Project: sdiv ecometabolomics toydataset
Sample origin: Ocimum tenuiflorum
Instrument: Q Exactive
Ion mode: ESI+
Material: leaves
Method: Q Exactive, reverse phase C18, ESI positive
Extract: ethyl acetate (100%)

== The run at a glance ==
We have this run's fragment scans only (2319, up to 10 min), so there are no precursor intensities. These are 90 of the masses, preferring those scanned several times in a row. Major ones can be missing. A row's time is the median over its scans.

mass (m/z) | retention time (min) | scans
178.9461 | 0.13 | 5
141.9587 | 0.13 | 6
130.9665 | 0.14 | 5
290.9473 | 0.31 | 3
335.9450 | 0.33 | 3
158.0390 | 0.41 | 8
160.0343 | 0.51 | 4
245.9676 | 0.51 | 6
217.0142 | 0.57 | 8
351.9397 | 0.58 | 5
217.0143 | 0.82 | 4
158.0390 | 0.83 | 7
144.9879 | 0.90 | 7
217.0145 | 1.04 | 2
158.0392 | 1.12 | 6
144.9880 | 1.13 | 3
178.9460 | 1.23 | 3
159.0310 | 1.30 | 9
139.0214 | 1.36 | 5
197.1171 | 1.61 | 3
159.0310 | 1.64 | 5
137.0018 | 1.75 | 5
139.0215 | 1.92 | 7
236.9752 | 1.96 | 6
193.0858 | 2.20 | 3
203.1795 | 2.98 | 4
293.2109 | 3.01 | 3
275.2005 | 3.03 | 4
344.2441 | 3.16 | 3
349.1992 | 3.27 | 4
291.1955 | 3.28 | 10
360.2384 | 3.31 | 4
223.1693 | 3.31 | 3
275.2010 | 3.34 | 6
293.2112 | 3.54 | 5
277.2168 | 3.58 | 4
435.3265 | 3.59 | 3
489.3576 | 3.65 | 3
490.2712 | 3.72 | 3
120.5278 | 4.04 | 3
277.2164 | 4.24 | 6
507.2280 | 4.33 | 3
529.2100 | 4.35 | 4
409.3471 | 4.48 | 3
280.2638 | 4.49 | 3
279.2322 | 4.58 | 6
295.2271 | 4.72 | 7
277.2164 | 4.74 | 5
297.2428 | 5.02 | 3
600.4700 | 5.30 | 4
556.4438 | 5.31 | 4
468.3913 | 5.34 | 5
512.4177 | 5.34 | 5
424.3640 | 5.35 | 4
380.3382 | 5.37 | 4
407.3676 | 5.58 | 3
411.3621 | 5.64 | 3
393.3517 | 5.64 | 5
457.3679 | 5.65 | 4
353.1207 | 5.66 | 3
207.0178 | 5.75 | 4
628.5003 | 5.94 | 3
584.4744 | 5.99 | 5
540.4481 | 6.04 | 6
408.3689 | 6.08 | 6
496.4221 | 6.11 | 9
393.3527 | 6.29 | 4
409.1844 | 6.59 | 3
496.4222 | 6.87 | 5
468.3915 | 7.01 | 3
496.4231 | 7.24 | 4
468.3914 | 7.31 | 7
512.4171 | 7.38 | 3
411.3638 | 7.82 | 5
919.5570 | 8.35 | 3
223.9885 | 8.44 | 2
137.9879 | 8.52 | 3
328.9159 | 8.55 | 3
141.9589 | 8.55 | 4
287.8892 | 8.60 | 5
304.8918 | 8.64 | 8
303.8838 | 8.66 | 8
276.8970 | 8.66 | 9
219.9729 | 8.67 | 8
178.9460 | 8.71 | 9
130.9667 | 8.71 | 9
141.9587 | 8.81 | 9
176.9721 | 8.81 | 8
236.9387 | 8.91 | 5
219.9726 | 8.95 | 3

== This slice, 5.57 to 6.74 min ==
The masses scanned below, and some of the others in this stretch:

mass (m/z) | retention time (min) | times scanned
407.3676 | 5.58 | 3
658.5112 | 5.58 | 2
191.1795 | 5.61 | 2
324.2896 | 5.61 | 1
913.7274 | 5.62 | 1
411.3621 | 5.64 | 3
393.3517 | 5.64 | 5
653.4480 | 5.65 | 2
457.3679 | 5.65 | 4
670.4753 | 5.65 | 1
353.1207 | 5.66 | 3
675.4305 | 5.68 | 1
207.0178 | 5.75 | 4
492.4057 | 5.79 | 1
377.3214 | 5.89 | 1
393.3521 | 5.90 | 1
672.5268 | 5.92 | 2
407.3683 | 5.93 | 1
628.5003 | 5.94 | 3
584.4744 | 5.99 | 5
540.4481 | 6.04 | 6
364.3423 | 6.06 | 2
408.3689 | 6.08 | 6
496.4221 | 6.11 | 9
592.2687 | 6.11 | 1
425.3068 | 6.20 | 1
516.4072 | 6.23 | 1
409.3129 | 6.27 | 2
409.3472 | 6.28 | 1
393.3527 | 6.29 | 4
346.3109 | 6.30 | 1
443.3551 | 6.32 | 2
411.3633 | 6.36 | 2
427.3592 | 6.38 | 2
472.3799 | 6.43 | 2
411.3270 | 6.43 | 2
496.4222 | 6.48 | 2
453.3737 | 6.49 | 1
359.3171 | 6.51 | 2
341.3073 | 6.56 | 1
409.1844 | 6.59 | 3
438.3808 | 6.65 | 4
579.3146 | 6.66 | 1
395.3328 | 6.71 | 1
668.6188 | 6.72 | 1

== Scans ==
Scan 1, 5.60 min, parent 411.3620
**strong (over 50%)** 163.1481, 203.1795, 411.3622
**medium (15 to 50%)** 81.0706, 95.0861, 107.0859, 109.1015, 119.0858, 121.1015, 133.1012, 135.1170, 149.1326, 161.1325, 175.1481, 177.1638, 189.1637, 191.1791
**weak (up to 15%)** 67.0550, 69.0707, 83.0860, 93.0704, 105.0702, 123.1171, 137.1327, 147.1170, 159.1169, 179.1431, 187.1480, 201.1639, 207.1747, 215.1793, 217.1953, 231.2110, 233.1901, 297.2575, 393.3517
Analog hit: Ursolic acid | CC1CCC2(C(=O)O)CCC3(C)C(=CCC4C5(C)CCC(O)C(C)(C)C5CCC43C)C2C1C | [M+H-H2O]+ | delta -27.9949 | -CO. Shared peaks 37, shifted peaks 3. That gives C29H47O+. Treat the relationship as a lead only.
Peak assignments: 67.0550: C5H7+; 69.0707: C5H9+; 81.0706: C6H9+; 83.0860: C6H11+; 93.0704: C7H9+; 95.0861: C7H11+; 105.0702: C8H9+; 107.0859: C8H11+; 109.1015: C8H13+; 119.0858: C9H11+; 121.1015: C9H13+; 123.1171: C9H15+; 133.1012: C10H13+; 135.1170: C10H15+; 137.1327: C10H17+; 147.1170: C11H15+; 149.1326: C11H17+; 159.1169: C12H15+; 161.1325: C12H17+; 163.1481: C12H19+; 175.1481: C13H19+; 177.1638: C13H21+; 187.1480: C14H19+; 189.1637: C14H21+; 191.1791: C14H23+; 201.1639: C15H21+; 203.1795: C15H23+; 207.1747: C14H23O+; 215.1793: C16H23+ loss of C13H24O; 217.1953: C16H25+ loss of C13H22O; 231.2110: C17H27+ loss of C12H20O; 233.1901: C16H25O+ loss of C13H22; 393.3517: C29H45+ loss of H2O; 411.3622: C29H47O+ (precursor)

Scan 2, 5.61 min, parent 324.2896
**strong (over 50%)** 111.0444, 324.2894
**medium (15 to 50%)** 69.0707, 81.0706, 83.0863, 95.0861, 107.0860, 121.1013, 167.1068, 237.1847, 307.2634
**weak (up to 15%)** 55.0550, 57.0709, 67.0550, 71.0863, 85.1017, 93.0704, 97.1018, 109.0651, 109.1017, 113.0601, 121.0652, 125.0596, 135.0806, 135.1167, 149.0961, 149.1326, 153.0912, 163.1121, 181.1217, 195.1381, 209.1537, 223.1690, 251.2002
The ion is C20H38NO2+. Estimated probability 1.00.
Peak assignments: 55.0550: C4H7+; 57.0709: C4H9+; 69.0707: C5H9+; 71.0863: C5H11+; 81.0706: C6H9+; 83.0863: C6H11+; 85.1017: C6H13+; 93.0704: C7H9+; 95.0861: C7H11+; 97.1018: C7H13+; 107.0860: C8H11+; 109.1017: C8H13+; 111.0444: C6H7O2+; 121.1013: C9H13+; 135.1167: C10H15+ loss of C10H23NO2; 149.0961: C10H13O+; 167.1068: C10H15O2+ loss of C10H23N; 195.1381: C12H19O2+ loss of C8H19N; 209.1537: C13H21O2+ loss of C7H17N; 223.1690: C14H23O2+ loss of C6H15N; 237.1847: C15H25O2+ loss of C5H13N; 251.2002: C16H27O2+ loss of C4H11N; 307.2634: C20H35O2+ loss of NH3; 324.2894: C20H38NO2+ (precursor)

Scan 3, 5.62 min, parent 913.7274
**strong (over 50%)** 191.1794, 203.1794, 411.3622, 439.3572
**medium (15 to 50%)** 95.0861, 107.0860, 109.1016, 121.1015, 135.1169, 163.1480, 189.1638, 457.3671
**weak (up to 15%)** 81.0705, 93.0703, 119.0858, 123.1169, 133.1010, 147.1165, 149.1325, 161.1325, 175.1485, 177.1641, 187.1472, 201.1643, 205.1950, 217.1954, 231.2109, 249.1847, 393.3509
The ion is C60H97O6+. Estimated probability 0.96.
Peak assignments: 81.0705: C6H9+; 93.0703: C7H9+; 95.0861: C7H11+; 107.0860: C8H11+; 109.1016: C8H13+; 119.0858: C9H11+; 121.1015: C9H13+; 123.1169: C9H15+; 133.1010: C10H13+; 135.1169: C10H15+; 147.1165: C11H15+; 149.1325: C11H17+; 161.1325: C12H17+; 163.1480: C12H19+; 175.1485: C13H19+; 177.1641: C13H21+; 189.1638: C14H21+; 191.1794: C14H23+; 201.1643: C15H21+; 203.1794: C15H23+; 205.1950: C15H25+; 217.1954: C16H25+; 231.2109: C17H27+; 249.1847: C16H25O2+; 393.3509: C29H45+; 411.3622: C29H47O+; 439.3572: C30H47O2+; 457.3671: C30H49O3+

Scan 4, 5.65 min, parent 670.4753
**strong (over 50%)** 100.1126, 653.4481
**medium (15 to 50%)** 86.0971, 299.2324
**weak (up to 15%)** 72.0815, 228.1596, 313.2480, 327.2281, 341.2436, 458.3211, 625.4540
C34H64N5O8+; most likely C34H60N4O8 as [M+NH4]+. No structure assigned. Estimated probability 0.97. Likely class: Peptidomimetics.
Peak assignments: 72.0815: C4H10N+; 86.0971: C5H12N+; 100.1126: C6H14N+; 228.1596: C12H22NO3+; 327.2281: C17H31N2O4+; 341.2436: C18H33N2O4+; 458.3211: C18H44N5O8+; 625.4540: C33H61N4O7+ loss of CH3NO; 653.4481: C34H61N4O8+ loss of NH3

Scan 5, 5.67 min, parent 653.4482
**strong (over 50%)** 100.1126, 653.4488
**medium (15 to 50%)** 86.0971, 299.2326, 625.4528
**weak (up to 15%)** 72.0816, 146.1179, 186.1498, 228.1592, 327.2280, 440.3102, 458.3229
Appears at about the same time as scan 4, and the two masses fit one molecule, C34H60N4O8, as [M+NH4]+ there and [M+H]+ here. That would make the ion C34H61N4O8+.
Ranked candidates for C34H60N4O8 [M+H]+: CC(C)CC1NC(=O)C(C(C)C)NC(=O)C(C(C)C)OC(=O)C(CC(C)C)N(C)C(=O)C(C(C)C)NC(=O)C(CC(C)C)OC1=O 0.10; Sporidesmolide II, CCC(C)C1N=C(O)C(C(C)C)OC(=O)C(CC(C)C)N(C)C(=O)C(C(C)C)N=C(O)C(C(C)C)OC(=O)C(CC(C)C)N=C1O 0.08; something else 0.82
Peak assignments: 72.0816: C4H10N+; 86.0971: C5H12N+; 100.1126: C6H14N+; 228.1592: C12H22NO3+; 299.2326: C16H31N2O3+; 327.2280: C17H31N2O4+; 458.3229: C23H44N3O6+ loss of C11H17NO2; 625.4528: C33H61N4O7+ loss of CO; 653.4488: C34H61N4O8+ (precursor)

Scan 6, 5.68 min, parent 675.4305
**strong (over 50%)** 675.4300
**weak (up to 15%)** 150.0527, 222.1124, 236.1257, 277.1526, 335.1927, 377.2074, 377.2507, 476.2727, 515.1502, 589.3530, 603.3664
Comes out with scan 4, and the two masses fit one molecule, C34H60N4O8, as [M+NH4]+ there and [M+Na]+ here. That would make the ion C34H60N4NaO8+.
Peak assignments: 150.0527: C6H9NNaO2+; 222.1124: C12H16NO3+; 476.2727: C23H39N3NaO6+ loss of C11H21NO2; 675.4300: C34H60N4NaO8+ (precursor)

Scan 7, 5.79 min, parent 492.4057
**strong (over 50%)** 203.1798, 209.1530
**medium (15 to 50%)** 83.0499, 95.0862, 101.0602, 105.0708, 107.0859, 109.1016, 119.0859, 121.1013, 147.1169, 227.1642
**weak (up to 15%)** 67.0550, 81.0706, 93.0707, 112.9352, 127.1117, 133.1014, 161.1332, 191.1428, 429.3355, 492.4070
Ion formula probably C30H54NO4+. Estimated probability 0.66.
Peak assignments: 67.0550: C5H7+; 81.0706: C6H9+; 83.0499: C5H7O+; 93.0707: C7H9+; 95.0862: C7H11+; 101.0602: C5H9O2+; 105.0708: C8H9+; 107.0859: C8H11+; 109.1016: C8H13+; 119.0859: C9H11+; 121.1013: C9H13+; 127.1117: C8H15O+; 133.1014: C10H13+; 147.1169: C11H15+; 161.1332: C12H17+; 191.1428: C13H19O+; 203.1798: C15H23+; 227.1642: C13H23O3+; 429.3355: C28H45O3+; 492.4070: C30H54NO4+ (precursor)

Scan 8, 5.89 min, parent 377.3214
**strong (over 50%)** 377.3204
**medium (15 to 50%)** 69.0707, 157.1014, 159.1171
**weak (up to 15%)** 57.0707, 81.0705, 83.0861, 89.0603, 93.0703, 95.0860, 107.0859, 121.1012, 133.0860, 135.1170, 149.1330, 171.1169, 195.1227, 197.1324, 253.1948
The ion is C28H41+. Estimated probability 0.99.
Ranked candidates for C28H44O2 [M+H-2H2O]+: CC1=C(C=CC2=CCCC3(C)C2CCC3C(C)C=CC(C)C(C)C)CC(O)CC1O 0.06; CC(C)C(C)C=CC(C)C1CCC2C3=C(CCC21C)C1(C)CCC(O)CC1(O)C=C3 (in silico) 0.05; something else 0.89
Peak assignments: 57.0707: C4H9+; 69.0707: C5H9+; 81.0705: C6H9+; 83.0861: C6H11+; 93.0703: C7H9+; 95.0860: C7H11+; 107.0859: C8H11+; 121.1012: C9H13+; 149.1330: C11H17+; 157.1014: C12H13+; 159.1171: C12H15+; 171.1169: C13H15+; 197.1324: C15H17+ loss of C13H24; 253.1948: C19H25+ loss of C9H16; 377.3204: C28H41+ (precursor)

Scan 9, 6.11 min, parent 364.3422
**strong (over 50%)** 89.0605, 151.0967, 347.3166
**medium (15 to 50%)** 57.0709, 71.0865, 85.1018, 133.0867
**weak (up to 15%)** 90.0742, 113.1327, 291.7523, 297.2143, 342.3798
C20H46NO4+; most likely C20H42O4 as [M+NH4]+. No structure assigned. Estimated probability 0.96. Likely class: Organooxygen compounds.
Ranked candidates for C20H42O4 [M+NH4]+: 2-[2-(2-tetradecoxyethoxy)ethoxy]ethanol, CCCCCCCCCCCCCCOCCOCCOCCO 0.50; something else 0.50
Peak assignments: 57.0709: C4H9+; 71.0865: C5H11+; 85.1018: C6H13+; 151.0967: C6H15O4+; 347.3166: C20H43O4+ loss of NH3

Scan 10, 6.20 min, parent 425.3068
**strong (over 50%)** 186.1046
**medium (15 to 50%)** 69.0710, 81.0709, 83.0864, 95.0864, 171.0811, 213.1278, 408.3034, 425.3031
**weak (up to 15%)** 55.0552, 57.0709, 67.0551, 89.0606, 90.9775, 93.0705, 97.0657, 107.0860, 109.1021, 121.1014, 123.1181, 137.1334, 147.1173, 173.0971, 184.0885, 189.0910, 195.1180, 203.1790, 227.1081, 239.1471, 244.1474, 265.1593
The ion is C28H41O3+. Estimated probability 1.00.
Peak assignments: 57.0709: C4H9+; 69.0710: C5H9+; 81.0709: C6H9+; 83.0864: C6H11+; 95.0864: C7H11+; 97.0657: C6H9O+; 107.0860: C8H11+; 121.1014: C9H13+; 147.1173: C11H15+; 171.0811: C12H11O+; 173.0971: C12H13O+; 186.1046: C13H14O+•; 189.0910: C12H13O2+; 213.1278: C15H17O+; 227.1081: C15H15O2+ loss of C13H26O; 408.3034: C28H40O2+•; 425.3031: C28H41O3+ (precursor)

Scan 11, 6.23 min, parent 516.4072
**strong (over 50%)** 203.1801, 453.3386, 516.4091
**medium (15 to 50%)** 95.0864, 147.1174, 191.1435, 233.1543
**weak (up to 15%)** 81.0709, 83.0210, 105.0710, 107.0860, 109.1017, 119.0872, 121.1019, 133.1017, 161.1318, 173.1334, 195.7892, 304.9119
C32H54NO4+; most likely C32H50O4 as [M+NH4]+. No structure assigned. This scan alone may not settle the call. Estimated probability 0.72.
Peak assignments: 81.0709: C6H9+; 95.0864: C7H11+; 105.0710: C8H9+; 107.0860: C8H11+; 109.1017: C8H13+; 121.1019: C9H13+; 133.1017: C10H13+; 147.1174: C11H15+; 173.1334: C13H17+; 191.1435: C13H19O+; 203.1801: C15H23+; 233.1543: C15H21O2+; 453.3386: C30H45O3+; 516.4091: C32H54NO4+ (precursor)

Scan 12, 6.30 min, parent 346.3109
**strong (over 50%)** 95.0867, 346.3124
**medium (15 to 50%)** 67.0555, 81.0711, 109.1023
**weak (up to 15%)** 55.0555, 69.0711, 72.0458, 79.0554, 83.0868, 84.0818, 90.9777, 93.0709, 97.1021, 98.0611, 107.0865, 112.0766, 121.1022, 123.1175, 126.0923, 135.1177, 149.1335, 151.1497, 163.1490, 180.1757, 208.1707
C23H40NO+; most likely C23H39NO as [M+H]+. No structure assigned. Estimated probability 0.83.
Peak assignments: 79.0554: C6H7+; 84.0818: C5H10N+; 93.0709: C7H9+; 95.0867: C7H11+; 97.1021: C7H13+; 98.0611: C5H8NO+; 107.0865: C8H11+; 109.1023: C8H13+; 112.0766: C6H10NO+; 121.1022: C9H13+; 123.1175: C9H15+; 126.0923: C7H12NO+; 135.1177: C10H15+; 149.1335: C11H17+ loss of C12H23NO; 163.1490: C12H19+ loss of C11H21NO; 180.1757: C12H22N+ loss of C11H18O; 208.1707: C13H22NO+ loss of C10H18; 346.3124: C23H40NO+ (precursor)

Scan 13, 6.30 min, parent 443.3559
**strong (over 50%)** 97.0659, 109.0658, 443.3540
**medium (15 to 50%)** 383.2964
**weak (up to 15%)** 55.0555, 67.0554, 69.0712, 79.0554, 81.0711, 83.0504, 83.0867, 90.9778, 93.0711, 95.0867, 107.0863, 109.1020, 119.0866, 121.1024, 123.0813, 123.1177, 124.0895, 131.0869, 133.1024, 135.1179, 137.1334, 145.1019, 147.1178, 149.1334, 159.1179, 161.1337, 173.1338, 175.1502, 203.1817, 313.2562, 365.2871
Small ions: 173.1338 C13H17+, 159.1179 C12H15+, 145.1019 C11H13+, 135.1179 C10H15+, 133.1024 C10H13+, 123.0813 C8H11O+, 121.1024 C9H13+, 119.0866 C9H11+, 109.1020 C8H13+, 109.0658 C7H9O+, 107.0863 C8H11+, 97.0659 C6H9O+.

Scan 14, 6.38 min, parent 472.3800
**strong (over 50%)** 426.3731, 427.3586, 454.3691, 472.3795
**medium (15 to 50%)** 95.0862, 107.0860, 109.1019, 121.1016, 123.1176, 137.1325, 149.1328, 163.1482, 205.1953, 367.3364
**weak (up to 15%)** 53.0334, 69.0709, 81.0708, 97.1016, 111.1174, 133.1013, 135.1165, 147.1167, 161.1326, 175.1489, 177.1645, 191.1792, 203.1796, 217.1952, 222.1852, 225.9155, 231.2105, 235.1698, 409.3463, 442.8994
The ion is C30H50NO3+. Estimated probability 1.00.
Peak assignments: 69.0709: C5H9+; 81.0708: C6H9+; 95.0862: C7H11+; 97.1016: C7H13+; 107.0860: C8H11+; 109.1019: C8H13+; 111.1174: C8H15+; 121.1016: C9H13+; 123.1176: C9H15+; 133.1013: C10H13+; 135.1165: C10H15+; 137.1325: C10H17+; 147.1167: C11H15+; 149.1328: C11H17+; 161.1326: C12H17+; 163.1482: C12H19+; 175.1489: C13H19+; 177.1645: C13H21+; 191.1792: C14H23+; 203.1796: C15H23+; 205.1953: C15H25+; 217.1952: C16H25+; 222.1852: C14H24NO+; 231.2105: C17H27+; 235.1698: C15H23O2+; 367.3364: C27H43+ loss of C3H7NO3; 409.3463: C29H45O+ loss of CH5NO2; 426.3731: C29H48NO+ loss of CH2O2; 427.3586: C29H47O2+ loss of CH3NO; 454.3691: C30H48NO2+ loss of H2O; 472.3795: C30H50NO3+ (precursor)

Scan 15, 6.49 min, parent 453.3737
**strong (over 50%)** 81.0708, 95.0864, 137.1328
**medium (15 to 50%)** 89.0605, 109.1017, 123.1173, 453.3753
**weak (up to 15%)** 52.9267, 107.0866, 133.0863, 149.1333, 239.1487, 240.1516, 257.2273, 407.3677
The ion is C31H49O2+. Estimated probability 0.96.
Peak assignments: 81.0708: C6H9+; 95.0864: C7H11+; 107.0866: C8H11+; 109.1017: C8H13+; 123.1173: C9H15+; 137.1328: C10H17+; 149.1333: C11H17+; 240.1516: C17H20O+•; 257.2273: C19H29+ loss of C12H20O2; 407.3677: C30H47+ loss of CH2O2; 453.3753: C31H49O2+ (precursor)

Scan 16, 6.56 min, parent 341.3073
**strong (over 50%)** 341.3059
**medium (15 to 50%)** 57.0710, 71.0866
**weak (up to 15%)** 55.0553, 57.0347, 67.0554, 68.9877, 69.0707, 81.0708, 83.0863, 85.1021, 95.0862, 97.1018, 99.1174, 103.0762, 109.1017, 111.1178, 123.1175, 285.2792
Probably MG 18:0, C21H42O4, as [M+H-H2O]+. Estimated probability 0.81.
Peak assignments: 55.0553: C4H7+; 57.0710: C4H9+; 67.0554: C5H7+; 69.0707: C5H9+; 71.0866: C5H11+; 81.0708: C6H9+; 83.0863: C6H11+; 85.1021: C6H13+; 95.0862: C7H11+; 97.1018: C7H13+; 103.0762: C5H11O2+; 109.1017: C8H13+; 111.1178: C8H15+; 123.1175: C9H15+; 285.2792: C18H37O2+ loss of C3H4O; 341.3059: C21H41O3+ (precursor)

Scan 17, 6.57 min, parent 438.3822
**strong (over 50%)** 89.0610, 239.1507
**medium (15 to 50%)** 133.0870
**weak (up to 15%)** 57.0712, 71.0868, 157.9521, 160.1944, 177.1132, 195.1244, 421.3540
C23H52NO6+; most likely C23H48O6 as [M+NH4]+. No structure assigned. Estimated probability 0.89. Likely class: Organooxygen compounds.
Ranked candidates for C23H48O6 [M+NH4]+: 2-[2-[2-[2-(2-tridecoxyethoxy)ethoxy]ethoxy]ethoxy]ethanol, CCCCCCCCCCCCCOCCOCCOCCOCCOCCO 0.20; CCCCCCCCCCCC(C)OCCOCCOCCOCCOCCO (in silico) 0.11; something else 0.69
Peak assignments: 239.1507: C10H23O6+ loss of C13H29N; 421.3540: C23H49O6+ loss of NH3

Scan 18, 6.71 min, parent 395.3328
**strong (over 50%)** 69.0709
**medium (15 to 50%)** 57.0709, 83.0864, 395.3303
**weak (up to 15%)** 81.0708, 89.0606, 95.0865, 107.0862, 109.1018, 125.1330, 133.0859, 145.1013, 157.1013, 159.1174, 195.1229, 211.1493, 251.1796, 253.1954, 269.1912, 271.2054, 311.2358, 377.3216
C28H43O+; most likely C28H42O as [M+H]+. No structure assigned. Estimated probability 0.75. Likely class: Steroids and steroid derivatives.
Ranked candidates: CC(C)C(C)C=CC(C)C1CC=C2C3=C(CCC21C)C1(C)CCC(O)CC1=CC3 as [M+H]+ 0.23; Cerevisterol, CC(C)C(C)C=CC(C)C1CCC2C3=CC(O)C4(O)CC(O)CCC4(C)C3CCC21C as [M+H-2H2O]+ 0.14; something else 0.63
Peak assignments: 57.0709: C4H9+; 69.0709: C5H9+; 81.0708: C6H9+; 83.0864: C6H11+; 95.0865: C7H11+; 109.1018: C8H13+; 125.1330: C9H17+; 159.1174: C12H15+; 211.1493: C16H19+ loss of C12H24O; 251.1796: C19H23+ loss of C9H20O; 253.1954: C19H25+ loss of C9H18O; 269.1912: C19H25O+ loss of C9H18; 377.3216: C28H41+ loss of H2O; 395.3303: C28H43O+ (precursor)

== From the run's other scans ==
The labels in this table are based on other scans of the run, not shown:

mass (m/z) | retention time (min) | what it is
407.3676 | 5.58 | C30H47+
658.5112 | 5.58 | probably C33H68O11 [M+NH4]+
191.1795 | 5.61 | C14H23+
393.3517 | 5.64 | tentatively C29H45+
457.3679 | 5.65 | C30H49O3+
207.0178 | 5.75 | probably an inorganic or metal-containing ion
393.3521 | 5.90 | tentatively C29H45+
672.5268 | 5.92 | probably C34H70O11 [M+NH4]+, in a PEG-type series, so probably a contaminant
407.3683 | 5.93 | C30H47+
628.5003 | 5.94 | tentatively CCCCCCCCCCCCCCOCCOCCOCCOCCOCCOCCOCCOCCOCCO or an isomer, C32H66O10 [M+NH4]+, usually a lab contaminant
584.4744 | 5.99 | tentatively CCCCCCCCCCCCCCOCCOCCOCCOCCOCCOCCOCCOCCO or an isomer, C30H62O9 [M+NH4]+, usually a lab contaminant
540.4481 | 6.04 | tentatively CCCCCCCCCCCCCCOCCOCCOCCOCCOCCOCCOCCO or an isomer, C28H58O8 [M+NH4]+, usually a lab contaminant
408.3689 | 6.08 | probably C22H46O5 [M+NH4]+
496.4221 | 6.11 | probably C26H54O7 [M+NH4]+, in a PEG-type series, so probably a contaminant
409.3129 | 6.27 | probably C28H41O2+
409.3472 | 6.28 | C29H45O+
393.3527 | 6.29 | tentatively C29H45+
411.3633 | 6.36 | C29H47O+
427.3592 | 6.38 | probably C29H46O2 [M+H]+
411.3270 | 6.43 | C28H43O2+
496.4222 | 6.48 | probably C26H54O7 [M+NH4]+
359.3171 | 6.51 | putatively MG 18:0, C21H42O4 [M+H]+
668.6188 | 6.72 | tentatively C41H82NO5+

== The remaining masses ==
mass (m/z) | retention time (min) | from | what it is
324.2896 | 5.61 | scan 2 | C20H38NO2+
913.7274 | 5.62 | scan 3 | C60H97O6+
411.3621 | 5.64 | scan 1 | C29H47O+
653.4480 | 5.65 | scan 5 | probably C34H60N4O8 [M+H]+
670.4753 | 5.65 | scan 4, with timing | probably [M+NH4]+ of the molecule that gives 653.4480 (C34H60N4O8)
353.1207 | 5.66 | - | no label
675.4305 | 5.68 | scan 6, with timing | probably [M+Na]+ of the molecule that gives 653.4480 (C34H60N4O8)
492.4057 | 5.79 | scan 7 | tentatively C30H54NO4+
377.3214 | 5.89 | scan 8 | C28H41+
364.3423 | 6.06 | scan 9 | probably C20H42O4 [M+NH4]+
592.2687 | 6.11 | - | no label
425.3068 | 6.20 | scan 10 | C28H41O3+
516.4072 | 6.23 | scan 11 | probably C32H50O4 [M+NH4]+
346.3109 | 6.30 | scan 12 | probably C23H39NO [M+H]+
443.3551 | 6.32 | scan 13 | no label
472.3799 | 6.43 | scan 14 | C30H50NO3+
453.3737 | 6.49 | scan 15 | C31H49O2+
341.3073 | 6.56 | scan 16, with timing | probably [M+H-H2O]+ of the molecule that gives 359.3171 (putatively MG 18:0)
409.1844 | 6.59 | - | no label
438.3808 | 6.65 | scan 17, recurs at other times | probably C23H48O6 [M+NH4]+ (perhaps background, or a peak's tail)
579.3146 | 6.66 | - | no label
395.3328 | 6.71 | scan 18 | probably C28H42O [M+H]+

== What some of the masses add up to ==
- At 5.65 min, 3 masses probably come from one molecule, C34H60N4O8: 653.4480 [M+H]+, 675.4305 [M+Na]+ and 670.4753 [M+NH4]+.
- At 6.51 min, 2 masses probably come from one molecule, putatively MG 18:0 (C21H42O4): 359.3171 [M+H]+ and 341.3073 [M+H-H2O]+.